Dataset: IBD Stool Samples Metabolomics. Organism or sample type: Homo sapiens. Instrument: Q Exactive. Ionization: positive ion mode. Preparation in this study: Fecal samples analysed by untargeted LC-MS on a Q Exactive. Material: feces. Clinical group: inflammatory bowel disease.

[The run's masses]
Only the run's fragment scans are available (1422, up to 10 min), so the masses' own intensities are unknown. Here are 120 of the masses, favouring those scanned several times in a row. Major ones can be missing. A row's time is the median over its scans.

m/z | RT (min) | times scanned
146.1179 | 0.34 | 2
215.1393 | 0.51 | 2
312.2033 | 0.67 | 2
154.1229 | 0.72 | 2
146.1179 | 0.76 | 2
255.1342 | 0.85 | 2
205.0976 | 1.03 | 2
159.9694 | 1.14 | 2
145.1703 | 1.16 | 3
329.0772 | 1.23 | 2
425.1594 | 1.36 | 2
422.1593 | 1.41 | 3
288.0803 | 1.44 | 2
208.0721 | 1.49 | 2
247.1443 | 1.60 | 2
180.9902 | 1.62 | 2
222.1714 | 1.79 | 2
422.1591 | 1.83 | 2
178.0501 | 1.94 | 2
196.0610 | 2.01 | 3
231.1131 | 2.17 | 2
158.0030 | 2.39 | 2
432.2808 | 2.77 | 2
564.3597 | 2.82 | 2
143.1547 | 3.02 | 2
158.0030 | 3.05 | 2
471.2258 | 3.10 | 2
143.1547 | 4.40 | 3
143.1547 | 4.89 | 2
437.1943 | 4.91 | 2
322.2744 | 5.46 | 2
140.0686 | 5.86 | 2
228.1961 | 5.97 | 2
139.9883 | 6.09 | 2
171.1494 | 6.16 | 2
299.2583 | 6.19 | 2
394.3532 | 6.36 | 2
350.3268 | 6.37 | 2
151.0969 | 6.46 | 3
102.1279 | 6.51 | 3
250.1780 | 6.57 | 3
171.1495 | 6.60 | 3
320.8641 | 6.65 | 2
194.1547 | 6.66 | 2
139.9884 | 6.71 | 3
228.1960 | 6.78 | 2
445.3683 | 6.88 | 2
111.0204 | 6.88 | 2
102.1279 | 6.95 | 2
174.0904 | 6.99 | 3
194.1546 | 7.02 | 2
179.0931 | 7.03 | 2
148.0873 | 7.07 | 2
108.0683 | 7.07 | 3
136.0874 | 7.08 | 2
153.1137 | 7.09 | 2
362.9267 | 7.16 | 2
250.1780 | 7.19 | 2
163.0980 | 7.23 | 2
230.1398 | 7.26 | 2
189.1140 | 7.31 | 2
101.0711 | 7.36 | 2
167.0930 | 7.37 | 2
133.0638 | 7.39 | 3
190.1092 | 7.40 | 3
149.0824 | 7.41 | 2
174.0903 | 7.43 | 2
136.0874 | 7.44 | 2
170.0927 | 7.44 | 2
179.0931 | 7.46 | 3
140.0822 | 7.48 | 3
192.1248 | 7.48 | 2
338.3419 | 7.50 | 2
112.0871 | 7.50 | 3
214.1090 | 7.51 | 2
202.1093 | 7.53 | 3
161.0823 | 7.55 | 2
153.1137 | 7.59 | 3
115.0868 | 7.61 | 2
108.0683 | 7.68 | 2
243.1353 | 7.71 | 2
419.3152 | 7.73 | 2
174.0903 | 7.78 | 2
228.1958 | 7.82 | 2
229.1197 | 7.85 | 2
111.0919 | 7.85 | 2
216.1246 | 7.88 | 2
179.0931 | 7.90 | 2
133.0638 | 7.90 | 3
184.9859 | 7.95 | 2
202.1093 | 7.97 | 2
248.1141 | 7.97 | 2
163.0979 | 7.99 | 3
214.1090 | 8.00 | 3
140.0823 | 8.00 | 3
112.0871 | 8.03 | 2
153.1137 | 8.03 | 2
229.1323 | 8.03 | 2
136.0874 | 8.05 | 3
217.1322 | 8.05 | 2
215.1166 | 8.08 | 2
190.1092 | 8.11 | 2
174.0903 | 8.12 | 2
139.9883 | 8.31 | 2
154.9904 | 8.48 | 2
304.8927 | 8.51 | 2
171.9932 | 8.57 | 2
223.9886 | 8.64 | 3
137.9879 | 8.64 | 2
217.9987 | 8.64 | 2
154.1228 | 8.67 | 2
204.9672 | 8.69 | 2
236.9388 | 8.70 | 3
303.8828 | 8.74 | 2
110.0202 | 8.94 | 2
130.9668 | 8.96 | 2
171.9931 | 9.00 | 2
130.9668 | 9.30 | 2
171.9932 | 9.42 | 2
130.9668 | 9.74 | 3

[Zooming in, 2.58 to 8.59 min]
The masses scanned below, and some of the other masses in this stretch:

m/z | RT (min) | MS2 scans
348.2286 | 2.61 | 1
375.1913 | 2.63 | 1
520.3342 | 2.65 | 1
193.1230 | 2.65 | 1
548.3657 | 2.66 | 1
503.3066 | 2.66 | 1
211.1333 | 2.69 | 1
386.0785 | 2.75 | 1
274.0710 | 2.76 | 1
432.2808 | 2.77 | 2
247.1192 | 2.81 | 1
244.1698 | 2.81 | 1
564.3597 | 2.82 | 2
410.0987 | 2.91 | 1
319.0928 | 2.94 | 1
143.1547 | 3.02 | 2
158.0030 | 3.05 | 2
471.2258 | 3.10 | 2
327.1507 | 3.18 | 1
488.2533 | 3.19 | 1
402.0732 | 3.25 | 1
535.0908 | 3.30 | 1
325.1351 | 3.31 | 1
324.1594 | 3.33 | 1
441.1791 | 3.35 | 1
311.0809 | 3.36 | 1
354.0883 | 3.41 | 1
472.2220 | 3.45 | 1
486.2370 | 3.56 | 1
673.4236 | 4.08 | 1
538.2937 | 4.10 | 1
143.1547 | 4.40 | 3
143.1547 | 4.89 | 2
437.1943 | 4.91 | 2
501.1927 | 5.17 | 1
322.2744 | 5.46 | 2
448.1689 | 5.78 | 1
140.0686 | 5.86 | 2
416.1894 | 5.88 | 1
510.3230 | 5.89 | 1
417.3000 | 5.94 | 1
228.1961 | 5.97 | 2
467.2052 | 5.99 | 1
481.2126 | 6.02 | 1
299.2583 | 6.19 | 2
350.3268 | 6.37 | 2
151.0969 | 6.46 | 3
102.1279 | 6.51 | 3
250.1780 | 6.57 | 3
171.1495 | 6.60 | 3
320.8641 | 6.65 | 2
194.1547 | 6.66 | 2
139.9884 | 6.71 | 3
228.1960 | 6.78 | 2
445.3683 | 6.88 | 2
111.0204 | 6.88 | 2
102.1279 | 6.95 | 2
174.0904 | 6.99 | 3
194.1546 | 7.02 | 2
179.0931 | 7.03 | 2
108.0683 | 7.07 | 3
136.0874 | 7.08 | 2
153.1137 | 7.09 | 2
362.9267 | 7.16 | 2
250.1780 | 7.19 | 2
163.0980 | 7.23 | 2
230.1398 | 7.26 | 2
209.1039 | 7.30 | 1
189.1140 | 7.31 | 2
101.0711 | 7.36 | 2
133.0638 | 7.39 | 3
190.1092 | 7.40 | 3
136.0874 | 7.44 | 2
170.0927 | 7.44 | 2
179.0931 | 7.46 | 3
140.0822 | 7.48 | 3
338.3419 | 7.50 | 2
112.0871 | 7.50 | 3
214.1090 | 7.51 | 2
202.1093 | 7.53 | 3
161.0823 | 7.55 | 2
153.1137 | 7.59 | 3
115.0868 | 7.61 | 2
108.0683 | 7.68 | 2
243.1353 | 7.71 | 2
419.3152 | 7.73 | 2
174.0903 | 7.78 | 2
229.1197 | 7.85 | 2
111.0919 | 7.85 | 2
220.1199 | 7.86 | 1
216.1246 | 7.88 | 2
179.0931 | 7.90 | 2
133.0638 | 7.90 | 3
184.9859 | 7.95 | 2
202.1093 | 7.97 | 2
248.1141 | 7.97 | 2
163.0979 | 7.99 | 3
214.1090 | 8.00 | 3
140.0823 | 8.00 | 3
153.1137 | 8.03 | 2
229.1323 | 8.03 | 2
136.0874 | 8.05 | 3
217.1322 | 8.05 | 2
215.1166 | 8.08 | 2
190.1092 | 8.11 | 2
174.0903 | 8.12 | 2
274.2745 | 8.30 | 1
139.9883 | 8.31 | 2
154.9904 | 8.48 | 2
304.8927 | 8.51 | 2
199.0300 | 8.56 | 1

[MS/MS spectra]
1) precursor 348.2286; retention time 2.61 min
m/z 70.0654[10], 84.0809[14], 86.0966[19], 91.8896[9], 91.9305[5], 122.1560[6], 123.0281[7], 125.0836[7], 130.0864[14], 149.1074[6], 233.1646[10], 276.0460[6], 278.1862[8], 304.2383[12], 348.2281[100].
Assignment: Ion formula probably C19H30N3O3+. This ion alone may not settle the call. (p = 0.64)

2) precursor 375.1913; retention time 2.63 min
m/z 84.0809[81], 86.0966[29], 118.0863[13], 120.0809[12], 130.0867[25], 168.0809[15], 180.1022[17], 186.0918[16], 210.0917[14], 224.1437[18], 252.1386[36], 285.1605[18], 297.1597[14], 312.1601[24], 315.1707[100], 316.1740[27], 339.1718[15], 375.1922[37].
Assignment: Ion C20H27N2O5+, likely [M+H]+ of C20H26N2O5; structure open. (p = 0.91)

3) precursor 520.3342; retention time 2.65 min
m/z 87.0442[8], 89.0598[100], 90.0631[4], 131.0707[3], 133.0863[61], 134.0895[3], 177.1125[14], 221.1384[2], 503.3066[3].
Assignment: Neutral formula C22H46O12 ([M+NH4]+); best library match undecaethylene glycol, SMILES OCCOCCOCCOCCOCCOCCOCCOCCOCCOCCOCCO. A positional isomer or stereoisomer could give the same spectrum.

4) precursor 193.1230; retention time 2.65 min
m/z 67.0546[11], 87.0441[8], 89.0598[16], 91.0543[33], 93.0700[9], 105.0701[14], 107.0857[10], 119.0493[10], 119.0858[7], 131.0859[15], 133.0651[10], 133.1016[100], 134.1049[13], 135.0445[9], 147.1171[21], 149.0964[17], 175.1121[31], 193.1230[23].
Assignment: Composition C12H17O2+; not identified further. (p = 1.00)

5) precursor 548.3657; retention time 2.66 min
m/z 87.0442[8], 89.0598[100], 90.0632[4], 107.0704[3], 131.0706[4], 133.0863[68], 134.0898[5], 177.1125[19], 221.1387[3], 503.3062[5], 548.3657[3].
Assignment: Ion C24H54NO12+, likely [M+NH4]+ of C24H50O12; structure open. (p = 0.94). Likely class: Organooxygen compounds.
Chance of each structure for C24H50O12 [M+NH4]+: CCOCCOCCOCCOCCOCCOCCOCCOCCOCCOCCOCCO (in silico) (13%) | other (87%)

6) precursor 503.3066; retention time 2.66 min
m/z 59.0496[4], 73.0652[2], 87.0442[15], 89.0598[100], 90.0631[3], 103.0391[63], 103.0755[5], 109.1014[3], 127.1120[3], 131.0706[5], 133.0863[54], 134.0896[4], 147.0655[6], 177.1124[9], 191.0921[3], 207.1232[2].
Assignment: Comes out with scan 3, and together they fit one molecule, C22H46O12, as [M+NH4]+ there and [M+H]+ here. Tentative: undecaethylene glycol (C22H46O12, [M+H]+), C(COCCOCCOCCOCCOCCOCCOCCO)OCCOCCOCCO, or a close isomer.

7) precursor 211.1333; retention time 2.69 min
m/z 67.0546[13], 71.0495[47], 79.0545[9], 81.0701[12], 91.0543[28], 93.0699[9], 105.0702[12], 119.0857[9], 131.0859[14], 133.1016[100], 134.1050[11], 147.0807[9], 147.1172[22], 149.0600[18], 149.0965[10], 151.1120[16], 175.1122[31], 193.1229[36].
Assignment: Ion C12H19O3+, likely [M+H]+ of C12H18O3; structure open. (p = 0.92).
Chance of each structure for C12H18O3 [M+H]+: Jasmonic acid, CCC=CCC1C(=O)CCC1CC(=O)O (40%) | other (60%)

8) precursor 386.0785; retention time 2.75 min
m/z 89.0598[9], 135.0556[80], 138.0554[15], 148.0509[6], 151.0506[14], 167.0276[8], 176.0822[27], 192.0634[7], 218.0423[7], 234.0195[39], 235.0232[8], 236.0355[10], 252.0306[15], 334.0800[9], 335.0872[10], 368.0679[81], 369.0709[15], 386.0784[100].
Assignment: Ion C16H15F3N3O3S+, likely [M+H]+ of C16H14F3N3O3S; structure open. (p = 0.95). Likely class: Benzimidazoles.
Chance of each structure for C16H14F3N3O3S [M+H]+: Cc1c(OCC(F)(F)F)ccnc1CS(=O)c1nc2ccc(O)cc2[nH]1 (12%) | OCc1c(OCC(F)(F)F)ccnc1CSc1nc2c(O)cccc2[nH]1 (in silico) (10%) | other (78%)

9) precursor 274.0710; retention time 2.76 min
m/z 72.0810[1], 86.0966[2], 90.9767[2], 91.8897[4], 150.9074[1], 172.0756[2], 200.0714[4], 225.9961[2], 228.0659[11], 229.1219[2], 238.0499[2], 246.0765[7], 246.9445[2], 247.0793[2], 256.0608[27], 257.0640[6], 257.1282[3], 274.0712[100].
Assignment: Composition C14H12NO5+; not identified further. (p = 0.99)

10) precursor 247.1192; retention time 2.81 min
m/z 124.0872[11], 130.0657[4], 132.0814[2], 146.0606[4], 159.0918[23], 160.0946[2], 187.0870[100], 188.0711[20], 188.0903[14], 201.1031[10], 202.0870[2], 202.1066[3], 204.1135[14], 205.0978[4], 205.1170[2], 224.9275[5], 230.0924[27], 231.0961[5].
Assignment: Ion C12H15N4O2+, likely [M+H]+ of C12H14N4O2; structure open. (p = 0.94)

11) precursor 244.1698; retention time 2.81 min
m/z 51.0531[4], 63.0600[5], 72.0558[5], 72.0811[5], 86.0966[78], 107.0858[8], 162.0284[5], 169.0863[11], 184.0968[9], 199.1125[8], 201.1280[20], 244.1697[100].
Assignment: Ion C16H22NO+, likely [M+H]+ of C16H21NO; structure open. (p = 0.97).
Chance of each structure for C16H21NO [M+H]+: 3-Hydroxymorphinan, Oc1ccc2c(c1)C13CCCCC1C(C2)NCC3 (15%) | N,N-dimethyl-3-(6-methylnaphthalen-2-yl)oxypropan-1-amine, Cc1ccc2cc(OCCCN(C)C)ccc2c1 (5%) | N,N-dimethyl-3-(7-methylnaphthalen-2-yl)oxypropan-1-amine, Cc1ccc2ccc(OCCCN(C)C)cc2c1 (4%) | other (76%)

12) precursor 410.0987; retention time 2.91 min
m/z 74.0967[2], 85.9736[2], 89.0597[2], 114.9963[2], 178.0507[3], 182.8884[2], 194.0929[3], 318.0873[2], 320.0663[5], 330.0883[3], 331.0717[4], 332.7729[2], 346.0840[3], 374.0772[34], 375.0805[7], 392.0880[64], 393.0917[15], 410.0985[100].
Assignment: Ion C20H16N3O7+, likely [M+H]+ of C20H15N3O7; structure open. (p = 0.95)

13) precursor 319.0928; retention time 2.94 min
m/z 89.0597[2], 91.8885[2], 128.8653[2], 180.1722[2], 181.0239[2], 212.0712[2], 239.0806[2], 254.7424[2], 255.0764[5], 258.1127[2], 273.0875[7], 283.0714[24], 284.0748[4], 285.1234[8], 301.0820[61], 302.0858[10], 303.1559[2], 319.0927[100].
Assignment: Ion C15H15N2O6+, likely [M+H]+ of C15H14N2O6; structure open. (p = 0.95)

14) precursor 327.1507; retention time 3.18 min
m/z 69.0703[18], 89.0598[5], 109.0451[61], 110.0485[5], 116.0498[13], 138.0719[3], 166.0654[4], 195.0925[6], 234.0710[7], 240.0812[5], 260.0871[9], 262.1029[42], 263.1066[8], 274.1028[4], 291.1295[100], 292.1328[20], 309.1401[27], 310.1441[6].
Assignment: Mass differences fit H2O to 309.1401, 2 H2O to 291.1295. Tentatively N#Cc1ccc2c(c1)COC2(CCCNCO)c1ccc(F)cc1 or a related isomer (C19H19FN2O2, [M+H]+). (p = 0.51). Likely class: Benzene and substituted derivatives.
Chance of each structure for C19H19FN2O2 [M+H]+: N#Cc1ccc2c(c1)COC2(CCCNCO)c1ccc(F)cc1 (32%) | CN(O)CCCC1(c2ccc(F)cc2)OCc2cc(C#N)ccc21 (in silico) (6%) | other (62%)

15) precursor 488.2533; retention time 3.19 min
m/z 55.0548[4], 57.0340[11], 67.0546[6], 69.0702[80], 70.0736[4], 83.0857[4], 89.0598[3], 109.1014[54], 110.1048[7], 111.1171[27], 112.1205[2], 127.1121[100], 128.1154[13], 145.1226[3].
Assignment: Ion formula probably C20H42NO10S+. This ion alone may not settle the call. (p = 0.72)

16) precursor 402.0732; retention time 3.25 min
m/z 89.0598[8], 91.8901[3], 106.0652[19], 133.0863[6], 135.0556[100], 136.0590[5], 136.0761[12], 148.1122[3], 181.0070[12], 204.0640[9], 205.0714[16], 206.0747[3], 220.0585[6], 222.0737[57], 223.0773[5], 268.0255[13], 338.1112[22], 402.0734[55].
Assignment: [M+H]+ of C16H14F3N3O4S; best candidate, uncertain: Cc1c(OCC(F)(F)F)ccnc1CS(=O)(=O)c1nc2ccc(O)cc2[nH]1. (p = 0.70).
Chance of each structure for C16H14F3N3O4S [M+H]+: Cc1c(OCC(F)(F)F)ccnc1CS(=O)(=O)c1nc2ccc(O)cc2[nH]1 (70%) | Cc1c(OCC(F)(F)F)cc[n+]([O-])c1CS(=O)(=O)c1nc2ccccc2[nH]1 (4%) | other (26%)

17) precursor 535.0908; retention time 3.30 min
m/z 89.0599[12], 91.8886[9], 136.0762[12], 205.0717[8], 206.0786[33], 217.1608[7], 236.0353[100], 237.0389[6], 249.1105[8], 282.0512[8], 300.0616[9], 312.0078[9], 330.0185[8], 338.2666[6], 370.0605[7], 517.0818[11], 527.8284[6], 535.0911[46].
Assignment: Low-mass fragments fit 136.0762 C8H10NO+, 89.0599 C4H9O2+. No confident formula. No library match.

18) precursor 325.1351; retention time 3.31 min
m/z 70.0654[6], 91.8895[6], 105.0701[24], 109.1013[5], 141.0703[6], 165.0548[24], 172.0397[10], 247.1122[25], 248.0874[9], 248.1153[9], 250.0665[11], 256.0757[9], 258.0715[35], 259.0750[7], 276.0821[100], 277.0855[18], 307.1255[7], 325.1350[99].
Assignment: Tentatively CNCCCC1(c2ccc(F)cc2)OC(=O)c2cc(C#N)ccc21 or a related isomer (C19H17FN2O2, [M+H]+). This scan alone may not settle the call. (p = 0.50).
Chance of each structure for C19H17FN2O2 [M+H]+: CNCCCC1(c2ccc(F)cc2)OC(=O)c2cc(C#N)ccc21 (31%) | CNC(=O)CCC1(c2ccc(F)cc2)OCc2cc(C#N)ccc21 (3%) | other (66%)

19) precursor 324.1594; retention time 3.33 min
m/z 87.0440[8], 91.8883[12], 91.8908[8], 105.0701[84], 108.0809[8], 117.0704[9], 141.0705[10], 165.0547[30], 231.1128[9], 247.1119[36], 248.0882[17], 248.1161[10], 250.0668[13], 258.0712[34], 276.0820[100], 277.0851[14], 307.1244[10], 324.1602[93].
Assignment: Low-mass fragments fit 141.0705 C11H9+, 117.0704 C9H9+, 108.0809 C7H10N+, 105.0701 C8H9+, 87.0440 C4H7O2+. No confident formula. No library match.

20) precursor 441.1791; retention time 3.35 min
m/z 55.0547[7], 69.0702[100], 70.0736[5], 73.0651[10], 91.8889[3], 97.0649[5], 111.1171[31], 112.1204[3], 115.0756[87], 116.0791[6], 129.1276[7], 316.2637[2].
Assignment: Low-mass fragments fit 115.0756 C6H11O2+, 111.1171 C8H15+, 73.0651 C4H9O+, 69.0702 C5H9+, 55.0547 C4H7+. Tentative formulas, best first: C21H30ClN2O6+, score 0.18. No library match.

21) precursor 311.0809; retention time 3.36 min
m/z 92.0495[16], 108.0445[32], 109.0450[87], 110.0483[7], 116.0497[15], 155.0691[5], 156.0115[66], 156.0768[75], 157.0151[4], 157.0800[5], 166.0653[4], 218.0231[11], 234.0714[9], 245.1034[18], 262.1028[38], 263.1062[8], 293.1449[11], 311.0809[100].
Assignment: Composition C12H15N4O4S+; not identified further. (p = 1.00) Likely class: Benzene and substituted derivatives.

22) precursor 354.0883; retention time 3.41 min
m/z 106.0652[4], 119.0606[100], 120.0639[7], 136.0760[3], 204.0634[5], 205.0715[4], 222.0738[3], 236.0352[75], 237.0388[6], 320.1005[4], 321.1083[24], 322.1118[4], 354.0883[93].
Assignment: Likely Cc1c(OCC(F)(F)F)ccnc1CSc1nc2ccccc2[nH]1 (C16H14F3N3OS, [M+H]+). (p = 0.82). Likely class: Benzimidazoles.
Chance of each structure for C16H14F3N3OS [M+H]+: Cc1c(OCC(F)(F)F)ccnc1CSc1nc2ccccc2[nH]1 (82%) | other (18%)

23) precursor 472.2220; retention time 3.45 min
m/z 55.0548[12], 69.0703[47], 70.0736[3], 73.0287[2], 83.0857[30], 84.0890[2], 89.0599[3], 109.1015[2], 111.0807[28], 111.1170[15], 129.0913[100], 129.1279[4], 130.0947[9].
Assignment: Low-mass fragments fit 129.0913 C7H13O2+, 111.1170 C8H15+, 111.0807 C7H11O+, 83.0857 C6H11+, 69.0703 C5H9+. Tentative formulas, best first: C19H38NO10S+, score 0.08. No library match.

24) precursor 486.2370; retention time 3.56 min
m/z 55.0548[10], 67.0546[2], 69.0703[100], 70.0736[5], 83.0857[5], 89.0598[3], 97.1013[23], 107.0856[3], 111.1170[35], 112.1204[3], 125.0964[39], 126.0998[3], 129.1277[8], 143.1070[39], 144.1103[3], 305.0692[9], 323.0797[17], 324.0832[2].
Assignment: Low-mass fragments fit 143.1070 C8H15O2+, 125.0964 C8H13O+, 111.1170 C8H15+, 97.1013 C7H13+, 69.0703 C5H9+. Tentative formulas, best first: C22H37N3O7P+, score 0.23; C27H33N3NaO4+, score 0.10. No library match.

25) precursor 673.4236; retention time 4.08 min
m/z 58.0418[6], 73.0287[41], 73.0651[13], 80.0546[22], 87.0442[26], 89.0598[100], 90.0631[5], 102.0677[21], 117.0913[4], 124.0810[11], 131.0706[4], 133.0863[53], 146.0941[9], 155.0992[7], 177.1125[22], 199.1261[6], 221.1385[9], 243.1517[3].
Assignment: Low-mass fragments fit 133.0863 C6H13O3+, 89.0598 C4H9O2+, 87.0442 C4H7O2+, 73.0651 C4H9O+, 73.0287 C3H5O2+. Possible markers: 133.0863 (polyethylene glycol unit), 89.0598 (polyethylene glycol unit). No confident formula. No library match.

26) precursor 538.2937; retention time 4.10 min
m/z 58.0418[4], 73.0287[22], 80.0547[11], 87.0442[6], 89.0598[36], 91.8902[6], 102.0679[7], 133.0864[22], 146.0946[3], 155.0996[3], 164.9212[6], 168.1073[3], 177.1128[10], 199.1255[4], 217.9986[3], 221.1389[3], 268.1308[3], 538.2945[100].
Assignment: Low-mass fragments fit 133.0864 C6H13O3+, 89.0598 C4H9O2+, 87.0442 C4H7O2+, 73.0287 C3H5O2+. Possible markers: 133.0864 (polyethylene glycol unit), 89.0598 (polyethylene glycol unit). No confident formula. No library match.

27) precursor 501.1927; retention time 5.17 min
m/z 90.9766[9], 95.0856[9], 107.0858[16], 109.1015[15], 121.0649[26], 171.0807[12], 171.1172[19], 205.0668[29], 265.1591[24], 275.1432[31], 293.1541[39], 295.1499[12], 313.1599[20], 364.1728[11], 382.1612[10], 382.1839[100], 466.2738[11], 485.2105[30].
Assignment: Composition C25H32F3O5S+; not identified further. (p = 1.00)

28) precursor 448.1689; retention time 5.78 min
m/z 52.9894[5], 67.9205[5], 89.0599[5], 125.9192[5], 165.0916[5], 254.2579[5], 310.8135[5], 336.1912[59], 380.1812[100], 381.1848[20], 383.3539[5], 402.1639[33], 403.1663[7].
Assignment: Mass differences fit CH2O2 to 402.1639. Low-mass fragments fit 165.0916 C10H13O2+. No confident formula. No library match.

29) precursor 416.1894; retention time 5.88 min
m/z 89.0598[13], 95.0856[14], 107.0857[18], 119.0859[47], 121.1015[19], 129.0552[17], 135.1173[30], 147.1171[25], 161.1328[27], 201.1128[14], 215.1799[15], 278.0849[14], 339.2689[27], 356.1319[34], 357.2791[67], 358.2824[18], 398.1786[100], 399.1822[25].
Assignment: Mass differences fit H2O to 398.1786. Low-mass fragments fit 161.1328 C12H17+, 147.1171 C11H15+, 135.1173 C10H15+, 121.1015 C9H13+, 119.0859 C9H11+. No confident formula. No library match.

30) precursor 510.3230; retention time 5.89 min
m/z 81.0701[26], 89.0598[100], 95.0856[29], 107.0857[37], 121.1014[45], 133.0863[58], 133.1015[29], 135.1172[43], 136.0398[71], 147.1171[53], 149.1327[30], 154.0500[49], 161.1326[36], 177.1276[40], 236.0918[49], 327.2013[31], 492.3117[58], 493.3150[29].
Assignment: Mass differences fit H2O to 492.3117. Ion formula probably C31H44NO5+. (p = 0.78).
Chance of each structure for C31H45NO6 [M+H-H2O]+: CC(CCC(=O)Nc1ccc(O)c(C(=O)O)c1)C1CCC2C3C(O)CC4CC(O)CCC4(C)C3CCC12C (14%) | other (86%)

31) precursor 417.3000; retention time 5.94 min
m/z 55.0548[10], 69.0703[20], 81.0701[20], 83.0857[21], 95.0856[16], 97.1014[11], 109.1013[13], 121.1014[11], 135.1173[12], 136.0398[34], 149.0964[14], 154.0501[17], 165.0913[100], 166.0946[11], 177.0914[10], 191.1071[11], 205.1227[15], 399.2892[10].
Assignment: Mass differences fit H2O to 399.2892. Ion C26H41O4+, likely [M+H]+ of C26H40O4; structure open. (p = 0.82). Likely class: Prenol lipids.
Chance of each structure for C26H40O4 [M+H]+: CC(=CCCCCC(C)C(=O)O)CCCC1(C)CCc2c(C)c(O)c(C)c(C)c2O1 (8%) | CC(=CCCC(C)CCCC1(C)CCc2c(C)c(O)c(C)c(C)c2O1)CCC(=O)O (in silico) (5%) | other (87%)

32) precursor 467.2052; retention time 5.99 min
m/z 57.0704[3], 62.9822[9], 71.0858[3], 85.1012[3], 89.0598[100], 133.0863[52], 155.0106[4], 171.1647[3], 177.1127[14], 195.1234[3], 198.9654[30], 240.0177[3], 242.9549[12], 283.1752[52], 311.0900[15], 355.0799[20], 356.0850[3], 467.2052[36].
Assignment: Low-mass fragments fit 133.0863 C6H13O3+, 89.0598 C4H9O2+. Possible markers: 133.0863 (polyethylene glycol unit), 89.0598 (polyethylene glycol unit). No confident formula. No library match.

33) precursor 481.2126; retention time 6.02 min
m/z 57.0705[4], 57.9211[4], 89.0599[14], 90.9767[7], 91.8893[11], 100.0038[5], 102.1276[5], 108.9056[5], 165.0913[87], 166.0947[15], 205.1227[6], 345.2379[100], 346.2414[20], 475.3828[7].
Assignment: Low-mass fragments fit 165.0913 C10H13O2+, 102.1276 C6H16N+, 89.0599 C4H9O2+. No confident formula. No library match.

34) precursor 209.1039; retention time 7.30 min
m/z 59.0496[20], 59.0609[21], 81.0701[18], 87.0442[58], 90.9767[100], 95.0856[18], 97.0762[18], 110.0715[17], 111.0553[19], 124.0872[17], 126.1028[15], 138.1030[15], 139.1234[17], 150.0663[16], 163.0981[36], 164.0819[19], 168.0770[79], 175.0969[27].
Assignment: Mass differences fit CH3NO to 164.0819, CH2O2 to 163.0981. Ion formula probably C9H13N4O2+. (p = 0.64)

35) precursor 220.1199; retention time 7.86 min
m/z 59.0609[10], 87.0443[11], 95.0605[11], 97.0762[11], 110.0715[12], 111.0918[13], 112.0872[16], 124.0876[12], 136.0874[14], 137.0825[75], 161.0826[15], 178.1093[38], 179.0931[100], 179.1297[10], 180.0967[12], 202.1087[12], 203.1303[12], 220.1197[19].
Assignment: Mass differences fit H2O to 202.1087, C2H2O to 178.1093. Ion formula probably C10H14N5O+. (p = 0.69)

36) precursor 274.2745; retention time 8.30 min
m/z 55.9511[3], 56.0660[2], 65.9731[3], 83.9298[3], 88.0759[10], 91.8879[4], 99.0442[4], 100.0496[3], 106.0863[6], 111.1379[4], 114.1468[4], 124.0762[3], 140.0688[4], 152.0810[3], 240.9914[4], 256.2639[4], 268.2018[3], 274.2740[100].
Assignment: Mass differences fit H2O to 256.2639. Composition C16H36NO2+; not identified further.

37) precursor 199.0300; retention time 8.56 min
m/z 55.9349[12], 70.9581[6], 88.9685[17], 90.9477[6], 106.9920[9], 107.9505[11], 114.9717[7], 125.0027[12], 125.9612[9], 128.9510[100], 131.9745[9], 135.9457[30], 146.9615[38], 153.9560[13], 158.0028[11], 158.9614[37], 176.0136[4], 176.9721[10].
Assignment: Reads as inorganic or metal-containing ion. (p = 0.80)

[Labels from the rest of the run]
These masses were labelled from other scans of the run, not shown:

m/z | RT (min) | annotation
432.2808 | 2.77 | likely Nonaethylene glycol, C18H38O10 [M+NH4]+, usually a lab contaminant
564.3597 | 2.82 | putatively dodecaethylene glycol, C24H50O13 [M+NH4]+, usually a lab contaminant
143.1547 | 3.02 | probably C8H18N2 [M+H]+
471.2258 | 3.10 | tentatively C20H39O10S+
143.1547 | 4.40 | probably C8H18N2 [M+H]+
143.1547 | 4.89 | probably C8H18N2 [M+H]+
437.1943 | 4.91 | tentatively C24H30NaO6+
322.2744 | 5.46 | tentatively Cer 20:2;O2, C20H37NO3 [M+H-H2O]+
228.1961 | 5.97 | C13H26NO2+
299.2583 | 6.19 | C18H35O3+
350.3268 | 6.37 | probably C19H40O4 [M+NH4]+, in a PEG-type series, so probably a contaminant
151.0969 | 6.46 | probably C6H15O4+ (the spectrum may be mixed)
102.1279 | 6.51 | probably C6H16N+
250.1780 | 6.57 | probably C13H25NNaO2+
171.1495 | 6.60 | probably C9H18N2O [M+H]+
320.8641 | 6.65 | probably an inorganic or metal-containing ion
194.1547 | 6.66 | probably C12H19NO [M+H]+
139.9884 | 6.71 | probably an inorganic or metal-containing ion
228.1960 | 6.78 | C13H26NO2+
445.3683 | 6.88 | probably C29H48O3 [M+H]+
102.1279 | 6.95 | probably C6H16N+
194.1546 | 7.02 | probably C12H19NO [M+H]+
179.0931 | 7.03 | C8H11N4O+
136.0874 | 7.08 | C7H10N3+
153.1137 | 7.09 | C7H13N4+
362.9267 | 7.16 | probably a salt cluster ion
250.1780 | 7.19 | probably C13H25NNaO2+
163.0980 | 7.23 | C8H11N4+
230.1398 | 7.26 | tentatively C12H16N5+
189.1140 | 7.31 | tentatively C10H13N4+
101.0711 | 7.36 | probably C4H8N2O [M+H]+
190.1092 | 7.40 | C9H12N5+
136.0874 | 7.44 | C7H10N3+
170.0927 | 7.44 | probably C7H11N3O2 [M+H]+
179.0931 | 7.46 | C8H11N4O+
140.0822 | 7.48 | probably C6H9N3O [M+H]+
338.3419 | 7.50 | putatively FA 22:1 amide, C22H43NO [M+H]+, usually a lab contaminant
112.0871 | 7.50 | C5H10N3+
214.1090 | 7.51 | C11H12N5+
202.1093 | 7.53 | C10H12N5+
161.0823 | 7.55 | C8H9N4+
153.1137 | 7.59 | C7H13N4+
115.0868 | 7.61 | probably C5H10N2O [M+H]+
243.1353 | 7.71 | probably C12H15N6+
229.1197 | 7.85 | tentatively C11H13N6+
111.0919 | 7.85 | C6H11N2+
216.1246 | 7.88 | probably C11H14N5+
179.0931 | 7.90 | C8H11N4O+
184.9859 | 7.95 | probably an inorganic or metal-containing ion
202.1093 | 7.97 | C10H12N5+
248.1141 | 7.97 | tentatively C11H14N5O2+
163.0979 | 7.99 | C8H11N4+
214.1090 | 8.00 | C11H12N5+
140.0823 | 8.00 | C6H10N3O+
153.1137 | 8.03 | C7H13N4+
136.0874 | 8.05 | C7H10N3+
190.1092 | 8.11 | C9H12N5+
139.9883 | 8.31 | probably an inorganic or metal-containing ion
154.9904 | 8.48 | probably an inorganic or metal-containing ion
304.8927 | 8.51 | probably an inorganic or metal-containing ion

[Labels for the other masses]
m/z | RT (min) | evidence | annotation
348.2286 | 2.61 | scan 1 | tentatively C19H30N3O3+
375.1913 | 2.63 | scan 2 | probably C20H26N2O5 [M+H]+
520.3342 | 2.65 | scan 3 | putatively undecaethylene glycol, C22H46O12 [M+NH4]+, usually a lab contaminant
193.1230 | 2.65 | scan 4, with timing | probably [M+H-H2O]+ of the molecule that gives 211.1333 (C12H18O3)
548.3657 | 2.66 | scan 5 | probably C24H50O12 [M+NH4]+, in a PEG-type series, so probably a contaminant
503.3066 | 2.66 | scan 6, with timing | probably [M+H]+ of the molecule that gives 520.3342 (putatively undecaethylene glycol), usually a lab contaminant
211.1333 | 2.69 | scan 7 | probably C12H18O3 [M+H]+
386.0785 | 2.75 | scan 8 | probably C16H14F3N3O3S [M+H]+
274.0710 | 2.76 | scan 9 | C14H12NO5+
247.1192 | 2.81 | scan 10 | probably C12H14N4O2 [M+H]+
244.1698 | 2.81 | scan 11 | probably C16H21NO [M+H]+
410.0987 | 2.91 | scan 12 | probably C20H15N3O7 [M+H]+
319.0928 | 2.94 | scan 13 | probably C15H14N2O6 [M+H]+
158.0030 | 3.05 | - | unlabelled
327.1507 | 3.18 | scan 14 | tentatively N#Cc1ccc2c(c1)COC2(CCCNCO)c1ccc(F)cc1 or an isomer, C19H19FN2O2 [M+H]+
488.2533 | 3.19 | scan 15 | tentatively C20H42NO10S+
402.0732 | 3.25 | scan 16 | tentatively Cc1c(OCC(F)(F)F)ccnc1CS(=O)(=O)c1nc2ccc(O)cc2[nH]1, C16H14F3N3O4S [M+H]+
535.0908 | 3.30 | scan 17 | unlabelled
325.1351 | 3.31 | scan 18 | tentatively CNCCCC1(c2ccc(F)cc2)OC(=O)c2cc(C#N)ccc21 or an isomer, C19H17FN2O2 [M+H]+
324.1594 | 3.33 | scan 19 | unlabelled
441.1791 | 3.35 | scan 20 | unlabelled
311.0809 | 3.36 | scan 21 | C12H15N4O4S+
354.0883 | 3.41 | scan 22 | likely Cc1c(OCC(F)(F)F)ccnc1CSc1nc2ccccc2[nH]1, C16H14F3N3OS [M+H]+
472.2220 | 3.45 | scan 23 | unlabelled
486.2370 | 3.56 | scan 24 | unlabelled
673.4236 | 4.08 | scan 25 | unlabelled
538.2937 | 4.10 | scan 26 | unlabelled
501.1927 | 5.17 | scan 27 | C25H32F3O5S+
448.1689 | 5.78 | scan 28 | unlabelled
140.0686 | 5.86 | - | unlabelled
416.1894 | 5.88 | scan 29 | unlabelled
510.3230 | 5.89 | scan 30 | tentatively C31H44NO5+
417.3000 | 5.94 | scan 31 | probably C26H40O4 [M+H]+
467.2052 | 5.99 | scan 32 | unlabelled
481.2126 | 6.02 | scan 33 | unlabelled
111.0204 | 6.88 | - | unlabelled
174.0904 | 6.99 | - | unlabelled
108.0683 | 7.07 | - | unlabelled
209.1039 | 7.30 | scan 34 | tentatively C9H13N4O2+
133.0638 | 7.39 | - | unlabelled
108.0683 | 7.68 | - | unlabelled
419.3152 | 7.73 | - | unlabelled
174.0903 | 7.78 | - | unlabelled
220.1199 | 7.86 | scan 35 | tentatively C10H14N5O+
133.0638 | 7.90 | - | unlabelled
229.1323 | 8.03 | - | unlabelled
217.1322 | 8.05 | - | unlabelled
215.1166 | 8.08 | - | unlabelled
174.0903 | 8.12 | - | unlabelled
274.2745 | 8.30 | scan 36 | probably C16H36NO2+
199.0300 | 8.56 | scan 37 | probably an inorganic or metal-containing ion

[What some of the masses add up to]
- At 2.65 min, 2 masses probably come from one molecule, putatively undecaethylene glycol (C22H46O12), usually a lab contaminant: 520.3342 [M+NH4]+ and 503.3066 [M+H]+.
- At 2.69 min, 2 masses probably come from one molecule, C12H18O3: 211.1333 [M+H]+ and 193.1230 [M+H-H2O]+.